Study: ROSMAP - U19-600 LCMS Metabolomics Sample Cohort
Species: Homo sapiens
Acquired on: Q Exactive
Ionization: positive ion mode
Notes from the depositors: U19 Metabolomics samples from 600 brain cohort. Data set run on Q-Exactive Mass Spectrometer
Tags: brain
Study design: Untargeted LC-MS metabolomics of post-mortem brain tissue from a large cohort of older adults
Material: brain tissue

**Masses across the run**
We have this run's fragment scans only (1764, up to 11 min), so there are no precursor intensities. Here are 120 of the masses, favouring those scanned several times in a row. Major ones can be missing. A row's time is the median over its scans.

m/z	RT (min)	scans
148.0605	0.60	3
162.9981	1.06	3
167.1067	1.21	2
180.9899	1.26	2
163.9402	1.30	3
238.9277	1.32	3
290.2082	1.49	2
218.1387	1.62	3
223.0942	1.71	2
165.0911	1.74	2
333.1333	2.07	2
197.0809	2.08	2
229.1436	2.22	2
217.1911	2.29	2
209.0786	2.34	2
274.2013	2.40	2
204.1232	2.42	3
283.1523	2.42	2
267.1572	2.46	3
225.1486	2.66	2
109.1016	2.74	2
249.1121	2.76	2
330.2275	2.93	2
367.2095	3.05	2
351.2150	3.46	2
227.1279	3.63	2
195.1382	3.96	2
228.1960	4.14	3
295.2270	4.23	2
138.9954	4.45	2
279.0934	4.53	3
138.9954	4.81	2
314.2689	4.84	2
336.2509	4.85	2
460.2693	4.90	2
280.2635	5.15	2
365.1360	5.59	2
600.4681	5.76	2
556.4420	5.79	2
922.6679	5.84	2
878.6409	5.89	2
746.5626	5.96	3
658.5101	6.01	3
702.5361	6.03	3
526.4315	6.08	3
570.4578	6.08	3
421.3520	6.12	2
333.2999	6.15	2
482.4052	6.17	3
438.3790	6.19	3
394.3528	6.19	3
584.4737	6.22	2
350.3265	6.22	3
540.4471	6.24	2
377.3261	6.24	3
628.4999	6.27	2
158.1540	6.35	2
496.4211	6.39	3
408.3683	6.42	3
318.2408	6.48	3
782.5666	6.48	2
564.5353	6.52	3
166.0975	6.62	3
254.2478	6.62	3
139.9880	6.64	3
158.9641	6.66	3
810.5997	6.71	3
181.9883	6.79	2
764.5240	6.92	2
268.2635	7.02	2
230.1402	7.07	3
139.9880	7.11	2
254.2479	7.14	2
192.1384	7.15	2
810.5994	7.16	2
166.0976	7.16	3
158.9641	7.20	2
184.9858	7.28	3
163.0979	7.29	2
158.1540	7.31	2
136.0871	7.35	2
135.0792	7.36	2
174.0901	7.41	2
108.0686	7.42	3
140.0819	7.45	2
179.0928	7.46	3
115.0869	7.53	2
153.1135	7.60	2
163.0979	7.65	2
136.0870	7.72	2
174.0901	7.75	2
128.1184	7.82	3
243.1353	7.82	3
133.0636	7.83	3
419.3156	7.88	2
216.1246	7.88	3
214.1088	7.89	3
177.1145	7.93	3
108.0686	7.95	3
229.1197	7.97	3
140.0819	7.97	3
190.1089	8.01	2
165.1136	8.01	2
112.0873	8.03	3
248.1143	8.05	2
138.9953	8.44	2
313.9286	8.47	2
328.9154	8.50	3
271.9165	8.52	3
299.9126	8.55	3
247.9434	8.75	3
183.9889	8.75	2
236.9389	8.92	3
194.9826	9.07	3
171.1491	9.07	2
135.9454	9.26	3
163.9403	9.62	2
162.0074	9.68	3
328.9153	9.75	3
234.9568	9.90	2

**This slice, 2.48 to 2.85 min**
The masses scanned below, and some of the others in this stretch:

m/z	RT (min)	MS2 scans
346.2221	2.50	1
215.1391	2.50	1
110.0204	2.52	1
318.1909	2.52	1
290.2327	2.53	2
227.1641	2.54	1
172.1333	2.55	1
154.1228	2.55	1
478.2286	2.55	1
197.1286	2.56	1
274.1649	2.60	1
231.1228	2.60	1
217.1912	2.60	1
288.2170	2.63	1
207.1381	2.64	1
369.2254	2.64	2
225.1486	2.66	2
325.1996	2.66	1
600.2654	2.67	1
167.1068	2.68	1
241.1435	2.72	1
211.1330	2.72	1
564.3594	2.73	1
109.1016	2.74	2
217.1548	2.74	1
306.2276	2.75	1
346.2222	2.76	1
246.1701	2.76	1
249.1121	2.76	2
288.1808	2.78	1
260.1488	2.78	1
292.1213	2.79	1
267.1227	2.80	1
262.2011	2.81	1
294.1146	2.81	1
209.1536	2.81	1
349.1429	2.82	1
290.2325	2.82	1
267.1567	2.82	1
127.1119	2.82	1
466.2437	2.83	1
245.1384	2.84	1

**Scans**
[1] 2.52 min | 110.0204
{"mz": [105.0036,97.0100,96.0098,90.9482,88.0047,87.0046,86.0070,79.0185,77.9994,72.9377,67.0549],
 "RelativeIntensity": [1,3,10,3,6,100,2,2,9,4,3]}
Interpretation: Likely inorganic or metal-containing ion. A better scan would help confirm this.

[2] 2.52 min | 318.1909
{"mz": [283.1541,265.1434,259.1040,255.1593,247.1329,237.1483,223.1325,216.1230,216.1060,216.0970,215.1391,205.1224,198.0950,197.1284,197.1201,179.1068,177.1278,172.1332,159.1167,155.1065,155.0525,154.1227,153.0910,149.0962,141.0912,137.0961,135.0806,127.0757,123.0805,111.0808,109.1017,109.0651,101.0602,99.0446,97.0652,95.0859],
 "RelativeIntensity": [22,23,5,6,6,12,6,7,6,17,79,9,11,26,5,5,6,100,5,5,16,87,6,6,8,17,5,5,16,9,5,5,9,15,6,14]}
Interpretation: Composition C15H28NO6+; not identified further. A better scan would help confirm this.
Peak assignments:
  95.0859 C7H11+
  97.0652 C6H9O+
  99.0446 C5H7O2+
  101.0602 C5H9O2+
  109.0651 C7H9O+
  109.1017 C8H13+
  111.0808 C7H11O+
  123.0805 C8H11O+
  127.0757 C7H11O2+
  135.0806 C9H11O+
  137.0961 C9H13O+
  141.0912 C8H13O2+
  149.0962 C10H13O+
  153.0910 C9H13O2+
  154.1227 C9H16NO+
  155.1065 C9H15O2+
  159.1167 C12H15+
  172.1332 C9H18NO2+
  177.1278 C12H17O+
  205.1224 C13H17O2+
  216.1230 C10H18NO4+
  223.1325 C13H19O3+
  237.1483 C14H21O3+
  247.1329 C15H19O3+
  255.1593 C14H23O4+
  265.1434 C15H21O4+
  283.1541 C15H23O5+

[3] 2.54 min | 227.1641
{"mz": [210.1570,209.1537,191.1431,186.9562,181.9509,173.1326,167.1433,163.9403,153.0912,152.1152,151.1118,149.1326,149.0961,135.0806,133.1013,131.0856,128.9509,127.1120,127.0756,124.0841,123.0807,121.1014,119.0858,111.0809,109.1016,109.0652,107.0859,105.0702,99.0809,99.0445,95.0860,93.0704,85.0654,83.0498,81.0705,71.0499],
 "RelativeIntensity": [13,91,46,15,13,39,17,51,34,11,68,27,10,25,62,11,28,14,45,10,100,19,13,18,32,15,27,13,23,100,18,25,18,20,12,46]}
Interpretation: Ion C13H23O3+, likely [M+H]+ of C13H22O3; structure open.
Peak assignments:
  71.0499 C4H7O+
  81.0705 C6H9+
  83.0498 C5H7O+
  85.0654 C5H9O+
  93.0704 C7H9+
  95.0860 C7H11+
  99.0445 C5H7O2+
  99.0809 C6H11O+
  105.0702 C8H9+
  107.0859 C8H11+
  109.0652 C7H9O+
  109.1016 C8H13+
  111.0809 C7H11O+
  119.0858 C9H11+
  121.1014 C9H13+
  123.0807 C8H11O+
  127.0756 C7H11O2+
  127.1120 C8H15O+
  131.0856 C10H11+
  133.1013 C10H13+
  149.0961 C10H13O+
  149.1326 C11H17+
  151.1118 C10H15O+
  153.0912 C9H13O2+
  167.1433 C11H19O+
  173.1326 C13H17+
  191.1431 C13H19O+
  209.1537 C13H21O2+

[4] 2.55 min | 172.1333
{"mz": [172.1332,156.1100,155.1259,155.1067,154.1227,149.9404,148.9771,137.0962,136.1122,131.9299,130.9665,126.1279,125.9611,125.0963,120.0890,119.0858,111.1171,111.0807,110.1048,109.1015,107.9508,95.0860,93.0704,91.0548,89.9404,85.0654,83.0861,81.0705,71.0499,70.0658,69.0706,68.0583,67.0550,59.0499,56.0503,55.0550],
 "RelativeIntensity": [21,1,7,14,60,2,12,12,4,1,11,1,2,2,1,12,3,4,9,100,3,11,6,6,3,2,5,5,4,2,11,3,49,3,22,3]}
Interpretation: Composition C9H18NO2+; not identified further.
Peak assignments:
  56.0503 C3H6N+
  67.0550 C5H7+
  69.0706 C5H9+
  81.0705 C6H9+
  83.0861 C6H11+
  91.0548 C7H7+
  93.0704 C7H9+
  95.0860 C7H11+
  109.1015 C8H13+
  111.0807 C7H11O+
  119.0858 C9H11+
  136.1122 C9H14N+
  137.0962 C9H13O+
  154.1227 C9H16NO+
  155.1067 C9H15O2+
  172.1332 precursor

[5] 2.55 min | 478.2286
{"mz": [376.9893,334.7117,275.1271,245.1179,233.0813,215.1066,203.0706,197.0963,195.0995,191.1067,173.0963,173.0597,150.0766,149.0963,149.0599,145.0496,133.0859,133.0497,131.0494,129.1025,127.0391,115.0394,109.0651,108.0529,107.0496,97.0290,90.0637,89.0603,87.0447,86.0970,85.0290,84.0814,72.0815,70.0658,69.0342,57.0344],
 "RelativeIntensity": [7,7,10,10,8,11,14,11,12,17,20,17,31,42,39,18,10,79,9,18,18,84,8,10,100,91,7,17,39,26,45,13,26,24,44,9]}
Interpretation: Composition C21H36NO11+; not identified further. Class: Fatty Acyls.
Peak assignments:
  57.0344 C3H5O+
  69.0342 C4H5O+
  85.0290 C4H5O2+
  87.0447 C4H7O2+
  89.0603 C4H9O2+
  97.0290 C5H5O2+
  107.0496 C7H7O+
  109.0651 C7H9O+
  115.0394 C5H7O3+
  127.0391 C6H7O3+
  131.0494 C9H7O+
  133.0497 C5H9O4+
  133.0859 C6H13O3+
  145.0496 C6H9O4+
  149.0599 C9H9O2+
  149.0963 C10H13O+
  150.0766 C5H12NO4+
  173.0597 C11H9O2+
  173.0963 C12H13O+
  191.1067 C12H15O2+
  197.0963 C14H13O+
  203.0706 C12H11O3+
  215.1066 C14H15O2+
  233.0813 C13H13O4+
  245.1179 C15H17O3+

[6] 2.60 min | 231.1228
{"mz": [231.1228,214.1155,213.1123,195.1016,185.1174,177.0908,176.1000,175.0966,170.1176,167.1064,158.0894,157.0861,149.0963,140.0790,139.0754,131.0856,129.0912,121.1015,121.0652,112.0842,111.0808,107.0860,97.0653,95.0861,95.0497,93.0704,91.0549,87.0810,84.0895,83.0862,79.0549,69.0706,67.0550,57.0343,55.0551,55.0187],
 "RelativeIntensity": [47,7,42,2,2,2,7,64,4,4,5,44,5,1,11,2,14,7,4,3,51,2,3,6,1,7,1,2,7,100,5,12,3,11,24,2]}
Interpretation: Ion C11H19O5+, likely [M+H]+ of C11H18O5; structure open.
Candidates for C11H18O5 [M+H]+, with the chance of each:
  8-(oxiran-2-ylmethoxy)-8-oxooctanoic acid, O=C(O)CCCCCCC(=O)OCC1CO1, p=0.28
  something else, p=0.72
Peak assignments:
  55.0551 C4H7+
  57.0343 C3H5O+
  69.0706 C5H9+
  79.0549 C6H7+
  83.0862 C6H11+
  93.0704 C7H9+
  95.0861 C7H11+
  111.0808 C7H11O+
  121.0652 C8H9O+
  121.1015 C9H13+
  129.0912 C7H13O2+
  139.0754 C8H11O2+
  149.0963 C10H13O+
  157.0861 C8H13O3+
  167.1064 C10H15O2+
  175.0966 C8H15O4+
  213.1123 C11H17O4+
  231.1228 precursor

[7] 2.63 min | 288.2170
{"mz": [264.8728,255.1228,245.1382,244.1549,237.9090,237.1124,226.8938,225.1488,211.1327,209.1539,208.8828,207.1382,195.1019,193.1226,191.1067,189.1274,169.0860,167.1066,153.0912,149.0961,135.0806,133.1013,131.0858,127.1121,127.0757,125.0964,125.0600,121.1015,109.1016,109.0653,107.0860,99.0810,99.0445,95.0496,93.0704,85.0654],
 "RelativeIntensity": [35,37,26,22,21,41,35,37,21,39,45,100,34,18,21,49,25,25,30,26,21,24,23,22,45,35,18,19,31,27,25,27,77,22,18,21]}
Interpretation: Composition C15H30NO4+; not identified further.
Peak assignments:
  85.0654 C5H9O+
  93.0704 C7H9+
  95.0496 C6H7O+
  99.0445 C5H7O2+
  99.0810 C6H11O+
  107.0860 C8H11+
  109.0653 C7H9O+
  109.1016 C8H13+
  121.1015 C9H13+
  125.0600 C7H9O2+
  125.0964 C8H13O+
  127.0757 C7H11O2+
  127.1121 C8H15O+
  131.0858 C10H11+
  133.1013 C10H13+
  135.0806 C9H11O+
  149.0961 C10H13O+
  153.0912 C9H13O2+
  189.1274 C13H17O+
  193.1226 C12H17O2+
  207.1382 C13H19O2+
  209.1539 C13H21O2+
  211.1327 C12H19O3+
  225.1488 C13H21O3+
  244.1549 C12H22NO4+

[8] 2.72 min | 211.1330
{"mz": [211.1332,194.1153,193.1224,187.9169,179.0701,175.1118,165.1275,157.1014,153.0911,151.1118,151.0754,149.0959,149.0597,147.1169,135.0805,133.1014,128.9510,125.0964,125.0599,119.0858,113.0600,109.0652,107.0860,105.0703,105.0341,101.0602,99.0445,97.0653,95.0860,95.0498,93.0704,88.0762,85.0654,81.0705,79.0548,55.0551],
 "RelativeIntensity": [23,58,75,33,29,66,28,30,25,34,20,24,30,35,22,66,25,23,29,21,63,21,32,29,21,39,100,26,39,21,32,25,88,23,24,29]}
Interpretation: Composition C12H19O3+; not identified further.
Peak assignments:
  55.0551 C4H7+
  79.0548 C6H7+
  81.0705 C6H9+
  85.0654 C5H9O+
  93.0704 C7H9+
  95.0498 C6H7O+
  95.0860 C7H11+
  97.0653 C6H9O+
  99.0445 C5H7O2+
  101.0602 C5H9O2+
  105.0341 C7H5O+
  105.0703 C8H9+
  107.0860 C8H11+
  109.0652 C7H9O+
  113.0600 C6H9O2+
  119.0858 C9H11+
  125.0599 C7H9O2+
  125.0964 C8H13O+
  133.1014 C10H13+
  135.0805 C9H11O+
  147.1169 C11H15+
  149.0597 C9H9O2+
  149.0959 C10H13O+
  151.0754 C9H11O2+
  151.1118 C10H15O+
  153.0911 C9H13O2+
  157.1014 C12H13+
  165.1275 C11H17O+
  175.1118 C12H15O+
  193.1224 C12H17O2+
  211.1332 precursor

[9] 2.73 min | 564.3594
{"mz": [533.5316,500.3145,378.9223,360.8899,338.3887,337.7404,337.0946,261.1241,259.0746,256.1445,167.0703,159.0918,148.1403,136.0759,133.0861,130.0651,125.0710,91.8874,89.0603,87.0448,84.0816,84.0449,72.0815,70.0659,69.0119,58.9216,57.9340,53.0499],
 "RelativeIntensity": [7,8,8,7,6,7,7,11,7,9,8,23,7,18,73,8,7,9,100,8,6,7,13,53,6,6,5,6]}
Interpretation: Composition C24H54NO13+; not identified further.
Peak assignments:
  87.0448 C4H7O2+
  89.0603 C4H9O2+
  133.0861 C6H13O3+
  167.0703 C9H11O3+

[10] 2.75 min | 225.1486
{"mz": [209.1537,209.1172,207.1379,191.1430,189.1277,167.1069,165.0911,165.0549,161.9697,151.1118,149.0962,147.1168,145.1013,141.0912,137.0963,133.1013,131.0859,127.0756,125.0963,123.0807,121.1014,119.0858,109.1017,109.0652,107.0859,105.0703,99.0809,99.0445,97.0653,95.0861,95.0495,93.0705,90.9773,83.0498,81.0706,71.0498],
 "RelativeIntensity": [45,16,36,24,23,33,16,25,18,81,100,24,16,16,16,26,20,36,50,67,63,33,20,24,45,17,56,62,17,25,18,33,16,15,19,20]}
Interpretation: Composition C13H21O3+; not identified further.
Peak assignments:
  71.0498 C4H7O+
  81.0706 C6H9+
  83.0498 C5H7O+
  93.0705 C7H9+
  95.0495 C6H7O+
  95.0861 C7H11+
  97.0653 C6H9O+
  99.0445 C5H7O2+
  99.0809 C6H11O+
  105.0703 C8H9+
  107.0859 C8H11+
  109.0652 C7H9O+
  109.1017 C8H13+
  119.0858 C9H11+
  121.1014 C9H13+
  123.0807 C8H11O+
  125.0963 C8H13O+
  127.0756 C7H11O2+
  131.0859 C10H11+
  133.1013 C10H13+
  137.0963 C9H13O+
  141.0912 C8H13O2+
  145.1013 C11H13+
  147.1168 C11H15+
  149.0962 C10H13O+
  151.1118 C10H15O+
  165.0911 C10H13O2+
  167.1069 C10H15O2+
  189.1277 C13H17O+
  207.1379 C13H19O2+
  209.1172 C12H17O3+

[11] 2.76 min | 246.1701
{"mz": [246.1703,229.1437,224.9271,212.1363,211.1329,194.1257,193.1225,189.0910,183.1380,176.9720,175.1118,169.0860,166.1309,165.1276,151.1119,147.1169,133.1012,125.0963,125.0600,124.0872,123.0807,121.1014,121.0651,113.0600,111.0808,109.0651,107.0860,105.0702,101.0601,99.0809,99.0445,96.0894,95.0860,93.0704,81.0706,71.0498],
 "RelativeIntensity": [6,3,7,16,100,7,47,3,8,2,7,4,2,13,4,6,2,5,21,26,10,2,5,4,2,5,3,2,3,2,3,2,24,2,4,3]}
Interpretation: Ion C12H24NO4+, likely [M+NH4]+ of C12H20O4; structure open.
Peak assignments:
  95.0860 C7H11+
  109.0651 C7H9O+
  113.0600 C6H9O2+
  121.0651 C8H9O+
  123.0807 C8H11O+
  125.0600 C7H9O2+
  125.0963 C8H13O+
  147.1169 C11H15+
  165.1276 C11H17O+
  169.0860 C9H13O3+
  175.1118 C12H15O+
  183.1380 C11H19O2+
  193.1225 C12H17O2+
  211.1329 C12H19O3+
  246.1703 precursor

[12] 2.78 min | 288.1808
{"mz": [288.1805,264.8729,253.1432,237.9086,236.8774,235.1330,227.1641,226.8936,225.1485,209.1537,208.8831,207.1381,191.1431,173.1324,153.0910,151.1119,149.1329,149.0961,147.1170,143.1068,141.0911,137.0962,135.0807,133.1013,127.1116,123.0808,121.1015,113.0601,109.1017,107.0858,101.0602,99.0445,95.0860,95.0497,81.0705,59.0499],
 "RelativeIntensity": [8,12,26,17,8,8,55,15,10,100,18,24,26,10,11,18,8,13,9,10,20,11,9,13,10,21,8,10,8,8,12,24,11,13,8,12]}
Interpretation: Composition C14H26NO5+; not identified further.
Peak assignments:
  59.0499 C3H7O+
  81.0705 C6H9+
  95.0497 C6H7O+
  95.0860 C7H11+
  99.0445 C5H7O2+
  101.0602 C5H9O2+
  107.0858 C8H11+
  109.1017 C8H13+
  113.0601 C6H9O2+
  121.1015 C9H13+
  123.0808 C8H11O+
  127.1116 C8H15O+
  133.1013 C10H13+
  135.0807 C9H11O+
  137.0962 C9H13O+
  141.0911 C8H13O2+
  143.1068 C8H15O2+
  147.1170 C11H15+
  149.0961 C10H13O+
  149.1329 C11H17+
  151.1119 C10H15O+
  153.0910 C9H13O2+
  173.1324 C13H17+
  191.1431 C13H19O+
  207.1381 C13H19O2+
  209.1537 C13H21O2+
  225.1485 C13H21O3+
  227.1641 C13H23O3+
  235.1330 C14H19O3+
  253.1432 C14H21O4+
  288.1805 precursor

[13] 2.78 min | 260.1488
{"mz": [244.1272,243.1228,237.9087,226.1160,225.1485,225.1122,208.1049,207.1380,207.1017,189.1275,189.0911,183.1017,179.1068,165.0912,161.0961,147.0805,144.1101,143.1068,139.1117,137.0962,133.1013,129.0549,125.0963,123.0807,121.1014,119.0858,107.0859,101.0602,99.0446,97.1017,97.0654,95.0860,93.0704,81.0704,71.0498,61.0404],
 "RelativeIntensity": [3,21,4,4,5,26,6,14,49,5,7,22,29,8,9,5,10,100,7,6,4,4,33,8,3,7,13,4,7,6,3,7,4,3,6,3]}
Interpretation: Ion C12H22NO5+, likely [M+NH4]+ of C12H18O5; structure open.
Peak assignments:
  71.0498 C4H7O+
  95.0860 C7H11+
  97.1017 C7H13+
  99.0446 C5H7O2+
  101.0602 C5H9O2+
  107.0859 C8H11+
  119.0858 C9H11+
  123.0807 C8H11O+
  125.0963 C8H13O+
  129.0549 C6H9O3+
  137.0962 C9H13O+
  139.1117 C9H15O+
  143.1068 C8H15O2+
  147.0805 C10H11O+
  161.0961 C11H13O+
  165.0912 C10H13O2+
  179.1068 C11H15O2+
  183.1017 C10H15O3+
  189.0911 C12H13O2+
  207.1017 C12H15O3+
  225.1122 C12H17O4+
  243.1228 C12H19O5+

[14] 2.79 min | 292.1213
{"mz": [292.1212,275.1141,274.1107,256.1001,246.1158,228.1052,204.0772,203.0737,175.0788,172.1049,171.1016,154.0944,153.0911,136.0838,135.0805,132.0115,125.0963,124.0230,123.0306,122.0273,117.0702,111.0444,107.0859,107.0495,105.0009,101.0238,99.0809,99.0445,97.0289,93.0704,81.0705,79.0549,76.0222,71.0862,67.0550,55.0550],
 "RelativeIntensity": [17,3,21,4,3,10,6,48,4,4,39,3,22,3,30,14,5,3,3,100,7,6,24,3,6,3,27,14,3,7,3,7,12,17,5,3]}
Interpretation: Ion C12H22NO5S+, likely [M+H]+ of C12H21NO5S; structure open. Class: Carboxylic acids and derivatives.
Peak assignments:
  67.0550 C5H7+
  71.0862 C5H11+
  76.0222 C2H6NS+
  79.0549 C6H7+
  93.0704 C7H9+
  99.0445 C5H7O2+
  99.0809 C6H11O+
  105.0009 C3H5O2S+
  107.0859 C8H11+
  111.0444 C6H7O2+
  117.0702 C9H9+
  122.0273 C3H8NO2S+
  125.0963 C8H13O+
  132.0115 C4H6NO2S+
  135.0805 C9H11O+
  153.0911 C9H13O2+
  171.1016 C9H15O3+
  175.0788 C8H15O2S+
  203.0737 C9H15O3S+
  228.1052 C11H18NO2S+
  274.1107 C12H20NO4S+
  292.1212 precursor

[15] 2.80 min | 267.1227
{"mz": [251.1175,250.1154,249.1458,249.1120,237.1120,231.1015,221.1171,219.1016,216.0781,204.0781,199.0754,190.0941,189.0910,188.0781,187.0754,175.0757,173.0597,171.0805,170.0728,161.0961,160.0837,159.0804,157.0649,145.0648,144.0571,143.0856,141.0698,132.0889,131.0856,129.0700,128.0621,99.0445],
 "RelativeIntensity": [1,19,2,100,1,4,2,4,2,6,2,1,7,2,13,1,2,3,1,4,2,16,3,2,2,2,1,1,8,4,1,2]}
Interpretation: Ion C14H19O5+, likely [M+H]+ of C14H18O5; structure open.
Peak assignments:
  129.0700 C10H9+
  131.0856 C10H11+
  159.0804 C11H11O+
  161.0961 C11H13O+
  187.0754 C12H11O2+
  189.0910 C12H13O2+
  231.1015 C14H15O3+
  249.1120 C14H17O4+

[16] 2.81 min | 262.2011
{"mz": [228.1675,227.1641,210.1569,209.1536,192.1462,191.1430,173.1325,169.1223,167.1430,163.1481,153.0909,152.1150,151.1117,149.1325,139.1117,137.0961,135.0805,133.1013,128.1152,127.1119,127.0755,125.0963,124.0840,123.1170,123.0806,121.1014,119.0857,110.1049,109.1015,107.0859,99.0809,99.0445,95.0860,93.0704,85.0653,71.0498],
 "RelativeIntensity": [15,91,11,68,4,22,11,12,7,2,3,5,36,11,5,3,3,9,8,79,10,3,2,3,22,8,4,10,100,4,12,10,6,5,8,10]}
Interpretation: Ion C13H28NO4+, likely [M+NH4]+ of C13H24O4; structure open.
Candidates for C13H24O4 [M+NH4]+, with the chance of each:
  CC(=O)CCC(O)C1(C)CCC(C(C)(C)O)O1, p=0.11
  something else, p=0.89
Peak assignments:
  71.0498 C4H7O+
  85.0653 C5H9O+
  93.0704 C7H9+
  95.0860 C7H11+
  99.0445 C5H7O2+
  99.0809 C6H11O+
  109.1015 C8H13+
  121.1014 C9H13+
  123.0806 C8H11O+
  127.0755 C7H11O2+
  127.1119 C8H15O+
  133.1013 C10H13+
  139.1117 C9H15O+
  149.1325 C11H17+
  151.1117 C10H15O+
  167.1430 C11H19O+
  169.1223 C10H17O2+
  173.1325 C13H17+
  191.1430 C13H19O+
  209.1536 C13H21O2+
  227.1641 C13H23O3+

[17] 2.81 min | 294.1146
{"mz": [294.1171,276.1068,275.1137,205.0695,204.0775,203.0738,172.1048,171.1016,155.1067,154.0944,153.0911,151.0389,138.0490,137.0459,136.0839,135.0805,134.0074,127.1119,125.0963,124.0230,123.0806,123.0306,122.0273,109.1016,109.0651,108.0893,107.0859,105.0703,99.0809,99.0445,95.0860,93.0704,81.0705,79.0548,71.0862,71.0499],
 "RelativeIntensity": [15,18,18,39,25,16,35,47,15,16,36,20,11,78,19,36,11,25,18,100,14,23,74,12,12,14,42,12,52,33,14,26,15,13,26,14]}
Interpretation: Tentative composition C13H21NNaO3S+. Another ion of the same compound would help confirm this.
Peak assignments:
  71.0499 C4H7O+
  71.0862 C5H11+
  79.0548 C6H7+
  81.0705 C6H9+
  93.0704 C7H9+
  95.0860 C7H11+
  99.0445 C5H7O2+
  99.0809 C6H11O+
  105.0703 C8H9+
  107.0859 C8H11+
  109.0651 C7H9O+
  109.1016 C8H13+
  122.0273 C3H8NO2S+
  123.0806 C8H11O+
  125.0963 C8H13O+
  127.1119 C8H15O+
  135.0805 C9H11O+
  151.0389 C8H7O3+
  153.0911 C9H13O2+
  155.1067 C9H15O2+
  171.1016 C9H15O3+
  203.0738 C9H15O3S+
  205.0695 C12H13OS+
  294.1171 precursor

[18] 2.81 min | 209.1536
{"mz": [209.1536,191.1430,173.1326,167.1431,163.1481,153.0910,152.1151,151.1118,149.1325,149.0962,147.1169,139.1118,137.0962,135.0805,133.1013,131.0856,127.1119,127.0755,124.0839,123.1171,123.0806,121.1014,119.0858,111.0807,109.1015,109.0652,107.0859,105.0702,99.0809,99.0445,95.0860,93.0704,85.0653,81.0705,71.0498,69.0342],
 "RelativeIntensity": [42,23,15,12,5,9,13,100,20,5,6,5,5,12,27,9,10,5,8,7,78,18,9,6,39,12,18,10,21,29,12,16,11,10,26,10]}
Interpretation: Composition C13H21O2+; not identified further.
Peak assignments:
  69.0342 C4H5O+
  71.0498 C4H7O+
  81.0705 C6H9+
  85.0653 C5H9O+
  93.0704 C7H9+
  95.0860 C7H11+
  99.0445 C5H7O2+
  99.0809 C6H11O+
  105.0702 C8H9+
  107.0859 C8H11+
  109.0652 C7H9O+
  109.1015 C8H13+
  111.0807 C7H11O+
  119.0858 C9H11+
  121.1014 C9H13+
  123.0806 C8H11O+
  123.1171 C9H15+
  127.0755 C7H11O2+
  127.1119 C8H15O+
  131.0856 C10H11+
  133.1013 C10H13+
  135.0805 C9H11O+
  137.0962 C9H13O+
  139.1118 C9H15O+
  147.1169 C11H15+
  149.0962 C10H13O+
  149.1325 C11H17+
  151.1118 C10H15O+
  153.0910 C9H13O2+
  163.1481 C12H19+
  167.1431 C11H19O+
  173.1326 C13H17+
  191.1430 C13H19O+
  209.1536 precursor

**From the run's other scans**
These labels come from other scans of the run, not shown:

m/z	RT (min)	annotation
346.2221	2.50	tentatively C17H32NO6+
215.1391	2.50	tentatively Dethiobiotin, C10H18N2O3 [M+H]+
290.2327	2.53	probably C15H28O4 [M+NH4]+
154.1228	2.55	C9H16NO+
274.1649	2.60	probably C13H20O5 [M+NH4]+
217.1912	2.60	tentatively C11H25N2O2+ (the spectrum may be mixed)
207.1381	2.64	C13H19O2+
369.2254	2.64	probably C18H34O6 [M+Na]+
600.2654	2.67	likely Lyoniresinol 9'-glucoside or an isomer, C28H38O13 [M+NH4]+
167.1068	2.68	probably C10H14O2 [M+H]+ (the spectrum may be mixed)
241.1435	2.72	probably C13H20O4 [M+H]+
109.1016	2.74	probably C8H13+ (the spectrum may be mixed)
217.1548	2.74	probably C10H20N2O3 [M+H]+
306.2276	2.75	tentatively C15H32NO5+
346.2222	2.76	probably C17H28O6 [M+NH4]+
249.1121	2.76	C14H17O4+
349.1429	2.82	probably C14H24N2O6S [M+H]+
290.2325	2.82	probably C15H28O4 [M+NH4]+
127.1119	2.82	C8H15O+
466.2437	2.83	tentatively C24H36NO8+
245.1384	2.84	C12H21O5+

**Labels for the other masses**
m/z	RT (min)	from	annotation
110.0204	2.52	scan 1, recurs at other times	probably an inorganic or metal-containing ion (perhaps background, or a peak's tail)
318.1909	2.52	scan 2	probably C15H28NO6+
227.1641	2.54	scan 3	probably C13H22O3 [M+H]+
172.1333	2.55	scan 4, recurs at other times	C9H18NO2+ (perhaps background, or a peak's tail)
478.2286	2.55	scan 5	C21H36NO11+
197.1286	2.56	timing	probably [M+H-H2O]+ of the molecule that gives 215.1391 (tentatively Dethiobiotin)
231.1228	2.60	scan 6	probably C11H18O5 [M+H]+
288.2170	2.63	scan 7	C15H30NO4+
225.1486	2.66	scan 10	C13H21O3+
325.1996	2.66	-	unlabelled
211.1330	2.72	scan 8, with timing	probably [M+H-H2O]+ of the molecule that gives 246.1701 (C12H20O4)
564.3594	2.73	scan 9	C24H54NO13+
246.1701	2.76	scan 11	probably C12H20O4 [M+NH4]+
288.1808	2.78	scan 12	C14H26NO5+
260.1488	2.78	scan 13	probably C12H18O5 [M+NH4]+
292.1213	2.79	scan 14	probably C12H21NO5S [M+H]+
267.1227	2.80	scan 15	probably C14H18O5 [M+H]+
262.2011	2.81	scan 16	probably C13H24O4 [M+NH4]+
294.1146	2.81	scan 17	tentatively C13H21NNaO3S+
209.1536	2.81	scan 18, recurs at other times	C13H21O2+ (perhaps background, or a peak's tail)
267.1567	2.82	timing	probably [M+Na]+ of the molecule that gives 262.2011 (C13H24O4)

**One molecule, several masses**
- At 2.50 min, 2 masses probably come from one molecule, tentatively Dethiobiotin (C10H18N2O3): 215.1391 [M+H]+ and 197.1286 [M+H-H2O]+.
- At 2.76 min, 2 masses probably come from one molecule, C12H20O4: 246.1701 [M+NH4]+ and 211.1330 [M+H-H2O]+.
- At 2.81 min, 2 masses probably come from one molecule, C13H24O4: 262.2011 [M+NH4]+ and 267.1567 [M+Na]+.